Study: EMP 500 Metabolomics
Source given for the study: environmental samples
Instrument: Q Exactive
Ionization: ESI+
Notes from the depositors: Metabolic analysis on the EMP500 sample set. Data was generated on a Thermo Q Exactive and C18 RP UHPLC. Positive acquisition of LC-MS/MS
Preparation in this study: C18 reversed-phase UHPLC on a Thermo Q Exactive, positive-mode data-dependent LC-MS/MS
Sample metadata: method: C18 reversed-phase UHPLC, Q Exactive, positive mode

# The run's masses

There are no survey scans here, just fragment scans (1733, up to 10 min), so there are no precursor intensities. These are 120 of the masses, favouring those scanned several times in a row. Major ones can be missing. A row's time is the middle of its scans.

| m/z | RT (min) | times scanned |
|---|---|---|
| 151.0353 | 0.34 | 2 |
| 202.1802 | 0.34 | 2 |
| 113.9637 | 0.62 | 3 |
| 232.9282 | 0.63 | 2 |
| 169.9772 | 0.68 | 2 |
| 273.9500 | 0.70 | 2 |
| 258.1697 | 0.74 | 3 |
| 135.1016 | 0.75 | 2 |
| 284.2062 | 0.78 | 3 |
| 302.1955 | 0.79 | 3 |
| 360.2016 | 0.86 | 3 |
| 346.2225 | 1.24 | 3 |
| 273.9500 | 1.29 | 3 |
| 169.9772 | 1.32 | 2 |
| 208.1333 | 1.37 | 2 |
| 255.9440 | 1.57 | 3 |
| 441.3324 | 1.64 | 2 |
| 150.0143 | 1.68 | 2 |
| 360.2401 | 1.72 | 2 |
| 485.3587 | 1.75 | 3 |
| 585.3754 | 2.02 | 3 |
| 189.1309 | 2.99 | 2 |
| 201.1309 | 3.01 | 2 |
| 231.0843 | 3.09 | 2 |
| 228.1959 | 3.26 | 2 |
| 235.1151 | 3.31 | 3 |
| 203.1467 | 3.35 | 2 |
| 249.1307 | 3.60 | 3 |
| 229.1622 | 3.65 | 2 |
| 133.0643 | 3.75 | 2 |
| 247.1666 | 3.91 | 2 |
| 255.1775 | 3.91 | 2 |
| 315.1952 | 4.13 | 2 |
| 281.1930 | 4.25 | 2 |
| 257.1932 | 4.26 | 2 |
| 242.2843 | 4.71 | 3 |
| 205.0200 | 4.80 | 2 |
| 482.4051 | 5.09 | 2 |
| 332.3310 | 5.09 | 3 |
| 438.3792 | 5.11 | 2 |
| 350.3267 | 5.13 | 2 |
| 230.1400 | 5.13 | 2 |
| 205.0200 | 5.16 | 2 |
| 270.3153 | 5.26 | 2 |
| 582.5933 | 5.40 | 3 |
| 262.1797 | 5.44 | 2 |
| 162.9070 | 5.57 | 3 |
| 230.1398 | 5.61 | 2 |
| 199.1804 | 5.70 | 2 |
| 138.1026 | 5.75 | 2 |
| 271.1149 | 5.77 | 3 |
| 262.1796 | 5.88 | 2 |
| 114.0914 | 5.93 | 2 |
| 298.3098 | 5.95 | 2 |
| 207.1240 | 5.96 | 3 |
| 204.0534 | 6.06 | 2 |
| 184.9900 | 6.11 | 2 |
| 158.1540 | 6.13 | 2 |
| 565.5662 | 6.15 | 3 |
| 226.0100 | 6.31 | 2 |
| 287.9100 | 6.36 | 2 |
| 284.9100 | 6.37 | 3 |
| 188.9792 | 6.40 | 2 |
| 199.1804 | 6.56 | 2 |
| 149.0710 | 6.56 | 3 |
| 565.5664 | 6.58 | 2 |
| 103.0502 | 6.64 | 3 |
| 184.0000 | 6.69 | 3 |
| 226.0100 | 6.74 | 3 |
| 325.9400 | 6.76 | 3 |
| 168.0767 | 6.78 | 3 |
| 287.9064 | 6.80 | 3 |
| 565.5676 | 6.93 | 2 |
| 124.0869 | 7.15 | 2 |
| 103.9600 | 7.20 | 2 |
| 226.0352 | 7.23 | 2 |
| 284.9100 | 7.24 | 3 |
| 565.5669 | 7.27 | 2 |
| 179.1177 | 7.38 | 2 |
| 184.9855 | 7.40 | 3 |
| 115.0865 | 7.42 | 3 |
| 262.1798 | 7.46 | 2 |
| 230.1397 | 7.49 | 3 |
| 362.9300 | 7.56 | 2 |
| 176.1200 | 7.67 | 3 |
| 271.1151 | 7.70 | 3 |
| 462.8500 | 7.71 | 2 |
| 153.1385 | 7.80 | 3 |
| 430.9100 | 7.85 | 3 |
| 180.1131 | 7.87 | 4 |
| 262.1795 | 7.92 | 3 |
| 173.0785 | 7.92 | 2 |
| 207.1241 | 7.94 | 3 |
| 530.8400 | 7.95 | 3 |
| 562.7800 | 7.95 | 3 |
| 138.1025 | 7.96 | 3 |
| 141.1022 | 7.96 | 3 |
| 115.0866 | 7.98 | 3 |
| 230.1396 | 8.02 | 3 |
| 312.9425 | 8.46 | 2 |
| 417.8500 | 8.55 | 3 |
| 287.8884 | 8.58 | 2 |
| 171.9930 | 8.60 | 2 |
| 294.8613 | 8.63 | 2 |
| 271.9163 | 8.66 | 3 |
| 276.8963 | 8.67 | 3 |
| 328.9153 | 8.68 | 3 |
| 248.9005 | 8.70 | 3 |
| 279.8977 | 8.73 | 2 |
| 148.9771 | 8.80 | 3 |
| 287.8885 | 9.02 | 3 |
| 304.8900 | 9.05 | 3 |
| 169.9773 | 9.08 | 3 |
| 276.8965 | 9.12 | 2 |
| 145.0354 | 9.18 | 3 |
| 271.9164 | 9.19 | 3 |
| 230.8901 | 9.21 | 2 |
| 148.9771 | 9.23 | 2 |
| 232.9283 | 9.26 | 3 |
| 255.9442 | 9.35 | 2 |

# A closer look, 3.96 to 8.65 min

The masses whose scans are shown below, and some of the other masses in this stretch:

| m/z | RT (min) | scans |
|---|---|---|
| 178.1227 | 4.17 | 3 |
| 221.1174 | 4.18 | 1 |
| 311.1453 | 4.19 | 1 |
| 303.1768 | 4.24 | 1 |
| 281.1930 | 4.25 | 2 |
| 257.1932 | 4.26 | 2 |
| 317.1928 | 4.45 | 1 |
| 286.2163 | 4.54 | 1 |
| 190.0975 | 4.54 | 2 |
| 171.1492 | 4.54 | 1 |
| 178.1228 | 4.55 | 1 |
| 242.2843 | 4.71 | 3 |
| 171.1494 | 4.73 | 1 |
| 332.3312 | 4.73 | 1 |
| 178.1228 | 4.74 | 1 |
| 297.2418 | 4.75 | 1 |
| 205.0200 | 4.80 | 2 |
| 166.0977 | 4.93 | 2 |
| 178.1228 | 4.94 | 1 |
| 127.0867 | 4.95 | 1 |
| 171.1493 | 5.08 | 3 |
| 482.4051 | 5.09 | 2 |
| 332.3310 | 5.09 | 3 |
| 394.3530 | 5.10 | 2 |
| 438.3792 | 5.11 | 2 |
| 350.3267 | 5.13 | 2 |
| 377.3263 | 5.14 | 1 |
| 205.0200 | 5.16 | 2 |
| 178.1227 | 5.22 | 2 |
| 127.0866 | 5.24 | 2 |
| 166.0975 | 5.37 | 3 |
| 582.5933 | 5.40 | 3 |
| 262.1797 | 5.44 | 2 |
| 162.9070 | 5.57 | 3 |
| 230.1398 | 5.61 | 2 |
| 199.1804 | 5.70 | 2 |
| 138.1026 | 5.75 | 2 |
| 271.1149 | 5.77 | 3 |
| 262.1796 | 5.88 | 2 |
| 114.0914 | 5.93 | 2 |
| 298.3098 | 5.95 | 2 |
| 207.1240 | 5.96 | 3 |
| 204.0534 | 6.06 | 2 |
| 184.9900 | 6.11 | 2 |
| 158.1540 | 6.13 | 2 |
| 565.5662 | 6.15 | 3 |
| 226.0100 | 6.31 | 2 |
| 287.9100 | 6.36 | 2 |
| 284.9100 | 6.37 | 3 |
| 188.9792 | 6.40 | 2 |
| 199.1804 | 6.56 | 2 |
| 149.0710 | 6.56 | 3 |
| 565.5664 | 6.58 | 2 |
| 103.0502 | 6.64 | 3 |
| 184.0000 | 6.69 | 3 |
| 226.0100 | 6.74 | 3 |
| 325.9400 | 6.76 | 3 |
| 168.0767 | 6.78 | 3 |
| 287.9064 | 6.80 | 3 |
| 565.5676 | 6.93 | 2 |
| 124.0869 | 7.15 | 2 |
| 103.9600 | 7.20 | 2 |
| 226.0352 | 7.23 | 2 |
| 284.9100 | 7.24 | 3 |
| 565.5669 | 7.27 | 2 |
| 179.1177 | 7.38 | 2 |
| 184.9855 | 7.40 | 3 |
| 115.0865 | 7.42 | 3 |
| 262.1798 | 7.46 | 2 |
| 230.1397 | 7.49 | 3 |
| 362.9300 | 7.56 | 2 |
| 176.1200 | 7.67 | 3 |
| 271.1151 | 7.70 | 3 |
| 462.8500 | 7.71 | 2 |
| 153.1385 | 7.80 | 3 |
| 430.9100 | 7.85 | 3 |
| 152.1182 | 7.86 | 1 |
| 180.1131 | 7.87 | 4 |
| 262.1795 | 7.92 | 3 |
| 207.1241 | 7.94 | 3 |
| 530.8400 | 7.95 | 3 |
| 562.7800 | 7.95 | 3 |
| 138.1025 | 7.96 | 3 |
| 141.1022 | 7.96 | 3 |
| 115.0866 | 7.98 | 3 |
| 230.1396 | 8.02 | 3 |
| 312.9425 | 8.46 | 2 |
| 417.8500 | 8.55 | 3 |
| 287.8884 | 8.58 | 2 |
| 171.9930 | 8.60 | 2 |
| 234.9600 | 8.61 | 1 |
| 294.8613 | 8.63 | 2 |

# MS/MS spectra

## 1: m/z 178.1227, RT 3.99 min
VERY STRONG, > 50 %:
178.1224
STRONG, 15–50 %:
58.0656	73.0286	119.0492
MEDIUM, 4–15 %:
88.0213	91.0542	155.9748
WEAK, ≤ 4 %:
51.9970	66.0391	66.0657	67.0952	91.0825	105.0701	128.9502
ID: Composition C11H16NO+; not identified further.
Structure candidates for C11H16NO [M]+, most likely first: trimethyl(phenacyl)azanium, C[N+](C)(C)CC(=O)c1ccccc1 0.40 | (2-formylphenyl)methyl-trimethylazanium, C[N+](C)(C)Cc1ccccc1C=O 0.14 | (3-formylphenyl)methyl-trimethylazanium, C[N+](C)(C)Cc1cccc(C=O)c1 0.10 | (4-formylphenyl)methyl-trimethylazanium, C[N+](C)(C)Cc1ccc(C=O)cc1 0.03 | none of these 0.33

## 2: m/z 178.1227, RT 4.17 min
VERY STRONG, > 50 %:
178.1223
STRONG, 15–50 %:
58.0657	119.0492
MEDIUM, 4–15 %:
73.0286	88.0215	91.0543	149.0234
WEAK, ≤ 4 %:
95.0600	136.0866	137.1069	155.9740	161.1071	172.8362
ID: Composition C11H16NO+; not identified further.
Structure candidates for C11H16NO [M]+, most likely first: trimethyl(phenacyl)azanium, C[N+](C)(C)CC(=O)c1ccccc1 0.40 | (2-formylphenyl)methyl-trimethylazanium, C[N+](C)(C)Cc1ccccc1C=O 0.14 | (3-formylphenyl)methyl-trimethylazanium, C[N+](C)(C)Cc1cccc(C=O)c1 0.10 | (4-formylphenyl)methyl-trimethylazanium, C[N+](C)(C)Cc1ccc(C=O)cc1 0.03 | none of these 0.33

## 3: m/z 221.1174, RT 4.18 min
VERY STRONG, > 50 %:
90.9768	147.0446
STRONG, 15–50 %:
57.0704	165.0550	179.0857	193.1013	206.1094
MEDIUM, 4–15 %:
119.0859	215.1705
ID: Likely formula C13H16O3 ([M+H]+, ion C13H17O3+).
Structure candidates for C13H16O3 [M+H]+, most likely first: 3-(3-tert-butyl-4-hydroxyphenyl)prop-2-enoic acid, CC(C)(C)c1cc(C=CC(=O)O)ccc1O 0.41 | 3-(5-tert-butyl-2-hydroxyphenyl)prop-2-enoic acid, CC(C)(C)c1ccc(O)c(C=CC(=O)O)c1 0.06 | none of these 0.53

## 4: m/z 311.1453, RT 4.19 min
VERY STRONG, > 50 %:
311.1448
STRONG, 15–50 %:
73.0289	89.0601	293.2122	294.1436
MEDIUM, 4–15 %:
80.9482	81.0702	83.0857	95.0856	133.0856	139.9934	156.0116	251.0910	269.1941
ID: Fragments with one fitting formula: 95.0856 C7H11+, 89.0601 C4H9O2+, 83.0857 C6H11+, 81.0702 C6H9+, 73.0289 C3H5O2+. Commonly read as 89.0601 (polyethylene glycol unit), though other structures fit.

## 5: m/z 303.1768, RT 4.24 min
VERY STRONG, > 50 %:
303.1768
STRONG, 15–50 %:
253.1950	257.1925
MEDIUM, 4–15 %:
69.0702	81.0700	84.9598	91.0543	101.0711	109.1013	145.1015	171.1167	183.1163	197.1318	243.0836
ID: Fragments with one fitting formula: 171.1167 C13H15+, 145.1015 C11H13+, 109.1013 C8H13+, 91.0543 C7H7+, 81.0700 C6H9+. Commonly read as 91.0543 (benzyl or tropylium), though other structures fit.

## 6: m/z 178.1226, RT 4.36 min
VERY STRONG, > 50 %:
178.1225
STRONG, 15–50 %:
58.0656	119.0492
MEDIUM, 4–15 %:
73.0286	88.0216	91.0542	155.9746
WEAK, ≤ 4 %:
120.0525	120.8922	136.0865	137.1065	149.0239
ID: Composition C11H16NO+; not identified further.
Structure candidates for C11H16NO [M]+, most likely first: trimethyl(phenacyl)azanium, C[N+](C)(C)CC(=O)c1ccccc1 0.40 | (2-formylphenyl)methyl-trimethylazanium, C[N+](C)(C)Cc1ccccc1C=O 0.14 | (3-formylphenyl)methyl-trimethylazanium, C[N+](C)(C)Cc1cccc(C=O)c1 0.10 | (4-formylphenyl)methyl-trimethylazanium, C[N+](C)(C)Cc1ccc(C=O)cc1 0.03 | none of these 0.33

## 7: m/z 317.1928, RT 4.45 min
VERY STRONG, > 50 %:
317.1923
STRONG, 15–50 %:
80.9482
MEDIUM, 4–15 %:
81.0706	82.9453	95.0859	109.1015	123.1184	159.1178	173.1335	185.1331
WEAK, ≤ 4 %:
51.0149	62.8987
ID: Fragments with one fitting formula: 173.1335 C13H17+, 159.1178 C12H15+, 109.1015 C8H13+, 95.0859 C7H11+, 81.0706 C6H9+.

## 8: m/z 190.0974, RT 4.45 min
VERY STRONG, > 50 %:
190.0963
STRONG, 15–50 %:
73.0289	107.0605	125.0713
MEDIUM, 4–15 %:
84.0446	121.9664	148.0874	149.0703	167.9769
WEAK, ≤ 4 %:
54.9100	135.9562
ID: Composition C10H12N3O+; not identified further.
Structure candidates for C10H11N3O [M+H]+, most likely first: Cc1cc(C)n2c(=O)cc(C)nc2n1 (in silico) 0.12 | none of these 0.88

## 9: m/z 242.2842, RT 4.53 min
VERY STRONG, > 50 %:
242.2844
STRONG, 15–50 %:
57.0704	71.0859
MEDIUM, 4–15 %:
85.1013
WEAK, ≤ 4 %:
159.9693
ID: Composition C16H36N+; not identified further.

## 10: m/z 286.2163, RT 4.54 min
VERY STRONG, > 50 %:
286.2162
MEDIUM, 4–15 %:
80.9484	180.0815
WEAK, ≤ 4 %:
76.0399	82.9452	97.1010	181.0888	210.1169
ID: Best ion formula, uncertain: C19H28NO+. A better scan would help confirm this.

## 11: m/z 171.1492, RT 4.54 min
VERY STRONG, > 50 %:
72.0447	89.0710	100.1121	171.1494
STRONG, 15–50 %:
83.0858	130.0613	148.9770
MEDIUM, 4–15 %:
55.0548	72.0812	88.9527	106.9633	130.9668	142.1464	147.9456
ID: Likely formula C9H18N2O ([M+H]+, ion C9H19N2O+).

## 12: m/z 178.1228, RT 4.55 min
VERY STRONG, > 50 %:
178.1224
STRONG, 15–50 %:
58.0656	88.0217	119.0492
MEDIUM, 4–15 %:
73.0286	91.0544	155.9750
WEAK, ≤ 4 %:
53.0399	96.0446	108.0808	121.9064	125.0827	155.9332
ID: Composition C11H16NO+; not identified further.
Structure candidates for C11H16NO [M]+, most likely first: trimethyl(phenacyl)azanium, C[N+](C)(C)CC(=O)c1ccccc1 0.40 | (2-formylphenyl)methyl-trimethylazanium, C[N+](C)(C)Cc1ccccc1C=O 0.14 | (3-formylphenyl)methyl-trimethylazanium, C[N+](C)(C)Cc1cccc(C=O)c1 0.10 | (4-formylphenyl)methyl-trimethylazanium, C[N+](C)(C)Cc1ccc(C=O)cc1 0.03 | none of these 0.33

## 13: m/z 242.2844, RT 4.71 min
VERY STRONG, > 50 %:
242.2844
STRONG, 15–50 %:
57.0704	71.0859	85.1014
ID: Composition C16H36N+; not identified further.

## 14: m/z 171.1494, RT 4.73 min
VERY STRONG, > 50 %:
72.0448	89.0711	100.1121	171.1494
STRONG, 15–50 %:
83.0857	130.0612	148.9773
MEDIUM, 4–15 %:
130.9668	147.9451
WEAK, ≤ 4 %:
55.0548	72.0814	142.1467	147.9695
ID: Likely formula C9H18N2O ([M+H]+, ion C9H19N2O+).

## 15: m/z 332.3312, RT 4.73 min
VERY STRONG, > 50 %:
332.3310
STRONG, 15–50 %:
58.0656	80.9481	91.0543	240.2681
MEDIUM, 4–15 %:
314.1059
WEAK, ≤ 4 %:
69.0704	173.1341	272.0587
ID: Benzyl-dimethyl-tetradecylammonium, CCCCCCCCCCCCCC[N+](C)(C)Cc1ccccc1 or a close isomer (C23H42N, [M]+). Likely class: Benzene and substituted derivatives.

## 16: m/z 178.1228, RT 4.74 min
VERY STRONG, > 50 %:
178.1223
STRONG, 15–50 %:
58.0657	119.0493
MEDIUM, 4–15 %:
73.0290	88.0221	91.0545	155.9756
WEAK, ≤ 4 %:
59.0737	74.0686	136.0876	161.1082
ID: Composition C11H16NO+; not identified further.
Structure candidates for C11H16NO [M]+, most likely first: trimethyl(phenacyl)azanium, C[N+](C)(C)CC(=O)c1ccccc1 0.40 | (2-formylphenyl)methyl-trimethylazanium, C[N+](C)(C)Cc1ccccc1C=O 0.14 | (3-formylphenyl)methyl-trimethylazanium, C[N+](C)(C)Cc1cccc(C=O)c1 0.10 | (4-formylphenyl)methyl-trimethylazanium, C[N+](C)(C)Cc1ccc(C=O)cc1 0.03 | none of these 0.33

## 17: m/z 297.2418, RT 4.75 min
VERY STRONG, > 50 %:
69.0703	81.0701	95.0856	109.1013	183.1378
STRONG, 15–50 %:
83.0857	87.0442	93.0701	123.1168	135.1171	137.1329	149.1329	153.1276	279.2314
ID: Composition C18H33O3+; not identified further.

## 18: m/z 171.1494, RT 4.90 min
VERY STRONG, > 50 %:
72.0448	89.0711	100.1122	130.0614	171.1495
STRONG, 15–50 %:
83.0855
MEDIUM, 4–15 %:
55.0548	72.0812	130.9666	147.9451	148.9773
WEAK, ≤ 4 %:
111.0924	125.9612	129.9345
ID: Likely formula C9H18N2O ([M+H]+, ion C9H19N2O+).

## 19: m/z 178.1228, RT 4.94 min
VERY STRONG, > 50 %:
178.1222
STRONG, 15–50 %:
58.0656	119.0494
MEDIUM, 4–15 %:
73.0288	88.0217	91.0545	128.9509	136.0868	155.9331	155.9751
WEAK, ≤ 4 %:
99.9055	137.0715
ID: Composition C11H16NO+; not identified further.
Structure candidates for C11H16NO [M]+, most likely first: trimethyl(phenacyl)azanium, C[N+](C)(C)CC(=O)c1ccccc1 0.40 | (2-formylphenyl)methyl-trimethylazanium, C[N+](C)(C)Cc1ccccc1C=O 0.14 | (3-formylphenyl)methyl-trimethylazanium, C[N+](C)(C)Cc1cccc(C=O)c1 0.10 | (4-formylphenyl)methyl-trimethylazanium, C[N+](C)(C)Cc1ccc(C=O)cc1 0.03 | none of these 0.33

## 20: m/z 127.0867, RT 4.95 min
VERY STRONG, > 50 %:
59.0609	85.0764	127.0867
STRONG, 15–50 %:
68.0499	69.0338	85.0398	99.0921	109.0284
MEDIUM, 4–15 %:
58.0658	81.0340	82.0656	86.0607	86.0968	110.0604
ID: Likely formula C6H10N2O ([M+H]+, ion C6H11N2O+).
Structure candidates for C6H10N2O [M+H]+, most likely first: 2,4-dimethyl-4,5-dihydro-1H-pyrimidin-6-one, CC1=NC(C)CC(=O)N1 0.51 | 2,5-dimethyl-4,5-dihydro-1H-pyrimidin-6-one, CC1=NCC(C)C(=O)N1 0.12 | 2-methyl-1,4,5,6-tetrahydro-1,3-diazepin-7-one, CC1=NCCCC(=O)N1 0.05 | none of these 0.32

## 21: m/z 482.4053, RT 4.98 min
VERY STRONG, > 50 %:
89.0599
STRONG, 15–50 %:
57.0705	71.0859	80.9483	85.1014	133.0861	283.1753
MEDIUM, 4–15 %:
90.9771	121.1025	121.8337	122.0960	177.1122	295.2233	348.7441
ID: Likely formula C25H52O7 ([M+NH4]+, ion C25H56NO7+).

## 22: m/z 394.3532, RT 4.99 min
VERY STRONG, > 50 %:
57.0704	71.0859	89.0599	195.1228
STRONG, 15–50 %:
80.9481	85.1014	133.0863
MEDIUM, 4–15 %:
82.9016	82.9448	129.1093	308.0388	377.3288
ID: Likely formula C21H44O5 ([M+NH4]+, ion C21H48NO5+).

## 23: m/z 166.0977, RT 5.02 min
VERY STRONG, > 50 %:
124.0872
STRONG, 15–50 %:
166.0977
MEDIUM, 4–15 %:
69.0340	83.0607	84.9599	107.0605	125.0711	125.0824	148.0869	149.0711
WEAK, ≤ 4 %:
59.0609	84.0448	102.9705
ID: Likely formula C8H11N3O ([M+H]+, ion C8H12N3O+).
Structure candidates for C8H11N3O [M+H]+, most likely first: N-(2,4-diaminophenyl)acetamide, CC(=O)Nc1ccc(N)cc1N 0.08 | CC(=O)Nc1cnc(C)nc1C (in silico) 0.05 | N-(2,5-dimethylpyrimidin-4-yl)acetamide, CC(=O)Nc1nc(C)ncc1C (in silico) 0.03 | none of these 0.84

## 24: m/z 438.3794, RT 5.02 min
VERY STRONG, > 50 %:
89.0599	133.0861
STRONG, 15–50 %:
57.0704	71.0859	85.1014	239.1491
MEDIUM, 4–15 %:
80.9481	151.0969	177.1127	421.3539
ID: Likely formula C23H48O6 ([M+NH4]+, ion C23H52NO6+).

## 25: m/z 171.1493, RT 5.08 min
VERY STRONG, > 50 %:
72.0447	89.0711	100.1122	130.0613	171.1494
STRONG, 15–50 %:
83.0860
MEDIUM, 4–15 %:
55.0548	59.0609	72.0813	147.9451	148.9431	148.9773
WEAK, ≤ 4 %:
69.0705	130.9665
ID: Likely formula C9H18N2O ([M+H]+, ion C9H19N2O+).

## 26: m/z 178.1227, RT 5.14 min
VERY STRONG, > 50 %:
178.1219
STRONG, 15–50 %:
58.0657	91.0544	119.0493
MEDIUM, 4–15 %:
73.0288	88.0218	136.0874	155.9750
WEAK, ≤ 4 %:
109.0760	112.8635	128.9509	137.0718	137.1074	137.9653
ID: Composition C11H16NO+; not identified further.
Structure candidates for C11H16NO [M]+, most likely first: trimethyl(phenacyl)azanium, C[N+](C)(C)CC(=O)c1ccccc1 0.40 | (2-formylphenyl)methyl-trimethylazanium, C[N+](C)(C)Cc1ccccc1C=O 0.14 | (3-formylphenyl)methyl-trimethylazanium, C[N+](C)(C)Cc1cccc(C=O)c1 0.10 | (4-formylphenyl)methyl-trimethylazanium, C[N+](C)(C)Cc1ccc(C=O)cc1 0.03 | none of these 0.33

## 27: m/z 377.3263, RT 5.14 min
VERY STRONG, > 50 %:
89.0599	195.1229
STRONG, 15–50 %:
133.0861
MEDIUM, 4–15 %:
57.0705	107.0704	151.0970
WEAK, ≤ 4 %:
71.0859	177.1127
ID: Elutes with scan 22, and the two masses fit one molecule, C21H44O5, as [M+NH4]+ there and [M+H]+ here. Tentatively 2-[2-[2-(2-tridecoxyethoxy)ethoxy]ethoxy]ethanol, CCCCCCCCCCCCCOCCOCCOCCOCCO or a related isomer (C21H44O5, [M+H]+).

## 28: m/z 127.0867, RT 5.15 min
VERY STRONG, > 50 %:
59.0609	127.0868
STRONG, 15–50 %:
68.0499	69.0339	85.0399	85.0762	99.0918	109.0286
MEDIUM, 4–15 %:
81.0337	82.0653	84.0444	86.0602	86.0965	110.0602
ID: Likely formula C6H10N2O ([M+H]+, ion C6H11N2O+).
Structure candidates for C6H10N2O [M+H]+, most likely first: 2,4-dimethyl-4,5-dihydro-1H-pyrimidin-6-one, CC1=NC(C)CC(=O)N1 0.27 | 2-methyl-1,4,5,6-tetrahydro-1,3-diazepin-7-one, CC1=NCCCC(=O)N1 0.06 | none of these 0.67

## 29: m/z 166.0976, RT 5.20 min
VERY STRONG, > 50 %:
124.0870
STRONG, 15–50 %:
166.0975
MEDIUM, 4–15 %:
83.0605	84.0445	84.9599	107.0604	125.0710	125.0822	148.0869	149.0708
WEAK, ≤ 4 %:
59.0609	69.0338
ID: Likely formula C8H11N3O ([M+H]+, ion C8H12N3O+).
Structure candidates for C8H11N3O [M+H]+, most likely first: N-(2,5-dimethylpyrimidin-4-yl)acetamide, CC(=O)Nc1nc(C)ncc1C (in silico) 0.09 | CC(=O)Nc1cnc(C)nc1C (in silico) 0.04 | CC(=O)Nc1nc(C)cnc1C (in silico) 0.04 | none of these 0.83

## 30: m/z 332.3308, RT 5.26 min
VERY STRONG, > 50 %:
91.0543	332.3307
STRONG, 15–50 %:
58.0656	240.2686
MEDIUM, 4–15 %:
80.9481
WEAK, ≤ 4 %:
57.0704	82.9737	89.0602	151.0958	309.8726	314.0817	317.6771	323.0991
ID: Benzyl-dimethyl-tetradecylammonium, CCCCCCCCCCCCCC[N+](C)(C)Cc1ccccc1 or a close isomer (C23H42N, [M]+).

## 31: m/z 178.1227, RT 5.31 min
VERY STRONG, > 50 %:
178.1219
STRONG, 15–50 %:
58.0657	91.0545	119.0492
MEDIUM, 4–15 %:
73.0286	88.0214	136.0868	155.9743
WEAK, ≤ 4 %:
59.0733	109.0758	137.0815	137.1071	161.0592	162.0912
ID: Composition C11H16NO+; not identified further.
Structure candidates for C11H16NO [M]+, most likely first: trimethyl(phenacyl)azanium, C[N+](C)(C)CC(=O)c1ccccc1 0.40 | (2-formylphenyl)methyl-trimethylazanium, C[N+](C)(C)Cc1ccccc1C=O 0.14 | (3-formylphenyl)methyl-trimethylazanium, C[N+](C)(C)Cc1cccc(C=O)c1 0.10 | (4-formylphenyl)methyl-trimethylazanium, C[N+](C)(C)Cc1ccc(C=O)cc1 0.03 | none of these 0.33

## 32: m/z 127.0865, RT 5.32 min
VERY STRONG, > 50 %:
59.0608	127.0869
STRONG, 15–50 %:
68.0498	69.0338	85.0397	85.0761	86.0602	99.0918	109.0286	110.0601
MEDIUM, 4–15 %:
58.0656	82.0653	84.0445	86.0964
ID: Likely formula C6H10N2O ([M+H]+, ion C6H11N2O+).
Structure candidates for C6H10N2O [M+H]+, most likely first: 2,4-dimethyl-4,5-dihydro-1H-pyrimidin-6-one, CC1=NC(C)CC(=O)N1 0.27 | 2-methyl-1,4,5,6-tetrahydro-1,3-diazepin-7-one, CC1=NCCCC(=O)N1 0.06 | none of these 0.67

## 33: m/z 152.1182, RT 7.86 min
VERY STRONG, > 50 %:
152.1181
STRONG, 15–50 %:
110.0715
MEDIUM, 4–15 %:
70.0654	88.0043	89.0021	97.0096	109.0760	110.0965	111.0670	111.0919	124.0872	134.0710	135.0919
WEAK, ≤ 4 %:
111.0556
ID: Best ion formula, uncertain: C8H14N3+.

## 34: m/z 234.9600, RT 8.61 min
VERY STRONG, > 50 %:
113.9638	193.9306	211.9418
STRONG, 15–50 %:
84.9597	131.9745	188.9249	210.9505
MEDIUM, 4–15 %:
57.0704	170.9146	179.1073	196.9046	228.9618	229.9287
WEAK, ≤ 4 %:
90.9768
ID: Reads as inorganic or metal-containing ion.

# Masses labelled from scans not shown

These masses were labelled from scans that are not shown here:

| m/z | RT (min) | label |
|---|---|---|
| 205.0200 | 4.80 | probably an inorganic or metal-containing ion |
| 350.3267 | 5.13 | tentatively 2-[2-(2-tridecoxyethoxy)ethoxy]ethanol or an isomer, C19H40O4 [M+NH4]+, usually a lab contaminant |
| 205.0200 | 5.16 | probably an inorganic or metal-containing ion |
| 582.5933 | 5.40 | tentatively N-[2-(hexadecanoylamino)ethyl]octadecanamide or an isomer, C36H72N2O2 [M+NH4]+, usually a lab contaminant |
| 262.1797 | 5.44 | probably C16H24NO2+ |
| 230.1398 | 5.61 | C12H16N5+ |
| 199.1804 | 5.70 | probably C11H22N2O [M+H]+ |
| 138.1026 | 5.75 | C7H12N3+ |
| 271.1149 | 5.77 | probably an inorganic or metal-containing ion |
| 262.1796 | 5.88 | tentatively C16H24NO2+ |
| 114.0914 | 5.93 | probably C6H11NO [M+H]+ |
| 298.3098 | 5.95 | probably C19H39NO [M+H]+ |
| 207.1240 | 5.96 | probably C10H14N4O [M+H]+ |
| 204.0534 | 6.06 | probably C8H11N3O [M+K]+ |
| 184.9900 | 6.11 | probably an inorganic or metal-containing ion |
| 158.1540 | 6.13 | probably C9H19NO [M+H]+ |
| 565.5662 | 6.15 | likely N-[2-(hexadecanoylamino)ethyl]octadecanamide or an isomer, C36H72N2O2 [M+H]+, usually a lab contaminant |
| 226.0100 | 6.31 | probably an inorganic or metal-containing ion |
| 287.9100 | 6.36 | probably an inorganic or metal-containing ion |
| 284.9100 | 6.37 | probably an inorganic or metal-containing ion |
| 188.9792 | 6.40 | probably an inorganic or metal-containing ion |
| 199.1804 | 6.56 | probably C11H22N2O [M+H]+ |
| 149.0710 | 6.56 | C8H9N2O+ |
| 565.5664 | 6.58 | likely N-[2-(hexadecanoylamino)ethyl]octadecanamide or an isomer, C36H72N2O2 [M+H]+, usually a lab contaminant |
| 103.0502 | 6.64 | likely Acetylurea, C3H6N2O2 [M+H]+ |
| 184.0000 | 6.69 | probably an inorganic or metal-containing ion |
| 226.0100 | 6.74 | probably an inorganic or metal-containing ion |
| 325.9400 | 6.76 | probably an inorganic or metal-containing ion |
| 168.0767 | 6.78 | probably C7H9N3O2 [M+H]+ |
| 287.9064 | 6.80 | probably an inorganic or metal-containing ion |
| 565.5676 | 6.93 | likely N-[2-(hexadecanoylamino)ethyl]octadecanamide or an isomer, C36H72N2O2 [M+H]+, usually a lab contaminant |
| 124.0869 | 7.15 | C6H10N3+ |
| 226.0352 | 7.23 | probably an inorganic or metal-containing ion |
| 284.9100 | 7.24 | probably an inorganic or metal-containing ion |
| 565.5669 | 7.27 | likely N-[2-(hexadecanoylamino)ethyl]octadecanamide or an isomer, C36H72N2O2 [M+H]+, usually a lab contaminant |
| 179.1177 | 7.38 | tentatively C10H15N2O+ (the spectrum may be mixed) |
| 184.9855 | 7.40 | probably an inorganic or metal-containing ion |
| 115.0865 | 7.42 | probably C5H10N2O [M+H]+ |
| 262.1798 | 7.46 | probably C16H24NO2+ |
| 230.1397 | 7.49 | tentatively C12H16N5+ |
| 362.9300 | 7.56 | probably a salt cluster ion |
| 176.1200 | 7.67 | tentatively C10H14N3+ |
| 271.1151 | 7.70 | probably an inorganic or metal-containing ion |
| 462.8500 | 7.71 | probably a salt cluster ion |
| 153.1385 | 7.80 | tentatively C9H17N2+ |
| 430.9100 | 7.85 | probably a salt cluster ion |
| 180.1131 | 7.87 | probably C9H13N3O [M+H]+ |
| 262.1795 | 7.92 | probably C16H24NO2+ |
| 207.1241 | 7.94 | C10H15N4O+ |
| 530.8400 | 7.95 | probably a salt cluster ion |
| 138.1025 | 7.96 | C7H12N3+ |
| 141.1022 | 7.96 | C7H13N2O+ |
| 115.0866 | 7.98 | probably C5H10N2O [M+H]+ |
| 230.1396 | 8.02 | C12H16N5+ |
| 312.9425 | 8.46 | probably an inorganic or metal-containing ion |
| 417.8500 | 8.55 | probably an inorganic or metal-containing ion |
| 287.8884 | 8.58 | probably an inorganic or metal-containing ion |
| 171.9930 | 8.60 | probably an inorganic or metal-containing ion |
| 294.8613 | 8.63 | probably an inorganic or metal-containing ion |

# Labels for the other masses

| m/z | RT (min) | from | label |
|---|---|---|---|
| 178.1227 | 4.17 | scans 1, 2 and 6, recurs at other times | C11H16NO+ (perhaps background, or a peak's tail) |
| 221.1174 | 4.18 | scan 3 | probably C13H16O3 [M+H]+ |
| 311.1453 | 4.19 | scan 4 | unknown |
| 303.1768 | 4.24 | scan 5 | unknown |
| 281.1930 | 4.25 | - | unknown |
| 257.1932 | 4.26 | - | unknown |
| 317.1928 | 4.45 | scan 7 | unknown |
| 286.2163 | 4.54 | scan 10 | tentatively C19H28NO+ |
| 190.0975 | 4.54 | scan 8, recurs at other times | C10H12N3O+ (perhaps background, or a peak's tail) |
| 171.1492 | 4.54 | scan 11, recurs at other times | probably C9H18N2O [M+H]+ (perhaps background, or a peak's tail) |
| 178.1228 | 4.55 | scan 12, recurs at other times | C11H16NO+ (perhaps background, or a peak's tail) |
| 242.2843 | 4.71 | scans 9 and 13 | C16H36N+ |
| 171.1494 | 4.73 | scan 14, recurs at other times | probably C9H18N2O [M+H]+ (perhaps background, or a peak's tail) |
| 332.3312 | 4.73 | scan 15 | Benzyl-dimethyl-tetradecylammonium or an isomer, C23H42N [M]+, usually a lab contaminant |
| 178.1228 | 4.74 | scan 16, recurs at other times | C11H16NO+ (perhaps background, or a peak's tail) |
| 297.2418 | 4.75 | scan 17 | C18H33O3+ |
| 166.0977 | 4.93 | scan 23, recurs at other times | probably C8H11N3O [M+H]+ (perhaps background, or a peak's tail) |
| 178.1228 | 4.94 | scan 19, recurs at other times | C11H16NO+ (perhaps background, or a peak's tail) |
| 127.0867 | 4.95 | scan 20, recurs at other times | probably C6H10N2O [M+H]+ (perhaps background, or a peak's tail) |
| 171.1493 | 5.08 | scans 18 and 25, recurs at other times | probably C9H18N2O [M+H]+ (perhaps background, or a peak's tail) |
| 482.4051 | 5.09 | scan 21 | probably C25H52O7 [M+NH4]+, in a PEG-type series, so probably a contaminant |
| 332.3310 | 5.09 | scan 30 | Benzyl-dimethyl-tetradecylammonium or an isomer, C23H42N [M]+, usually a lab contaminant |
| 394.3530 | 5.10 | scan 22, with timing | probably [M+NH4]+ of the molecule that gives 377.3263 (C21H44O5), usually a lab contaminant |
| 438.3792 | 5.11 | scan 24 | probably C23H48O6 [M+NH4]+, in a PEG-type series, so probably a contaminant |
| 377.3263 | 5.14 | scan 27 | tentatively 2-[2-[2-(2-tridecoxyethoxy)ethoxy]ethoxy]ethanol or an isomer, C21H44O5 [M+H]+, usually a lab contaminant |
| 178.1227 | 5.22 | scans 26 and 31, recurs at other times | C11H16NO+ (perhaps background, or a peak's tail) |
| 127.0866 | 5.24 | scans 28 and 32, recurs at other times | probably C6H10N2O [M+H]+ (perhaps background, or a peak's tail) |
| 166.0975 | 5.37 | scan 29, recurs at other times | probably C8H11N3O [M+H]+ (perhaps background, or a peak's tail) |
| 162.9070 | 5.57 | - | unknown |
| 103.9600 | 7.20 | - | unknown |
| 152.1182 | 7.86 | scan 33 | tentatively C8H14N3+ |
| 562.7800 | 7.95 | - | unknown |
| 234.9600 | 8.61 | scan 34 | probably an inorganic or metal-containing ion |

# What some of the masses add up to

- At 5.14 min, 2 masses probably come from one molecule, tentatively 2-[2-[2-(2-tridecoxyethoxy)ethoxy]ethoxy]ethanol or an isomer (C21H44O5), usually a lab contaminant: 377.3263 [M+H]+ and 394.3530 [M+NH4]+.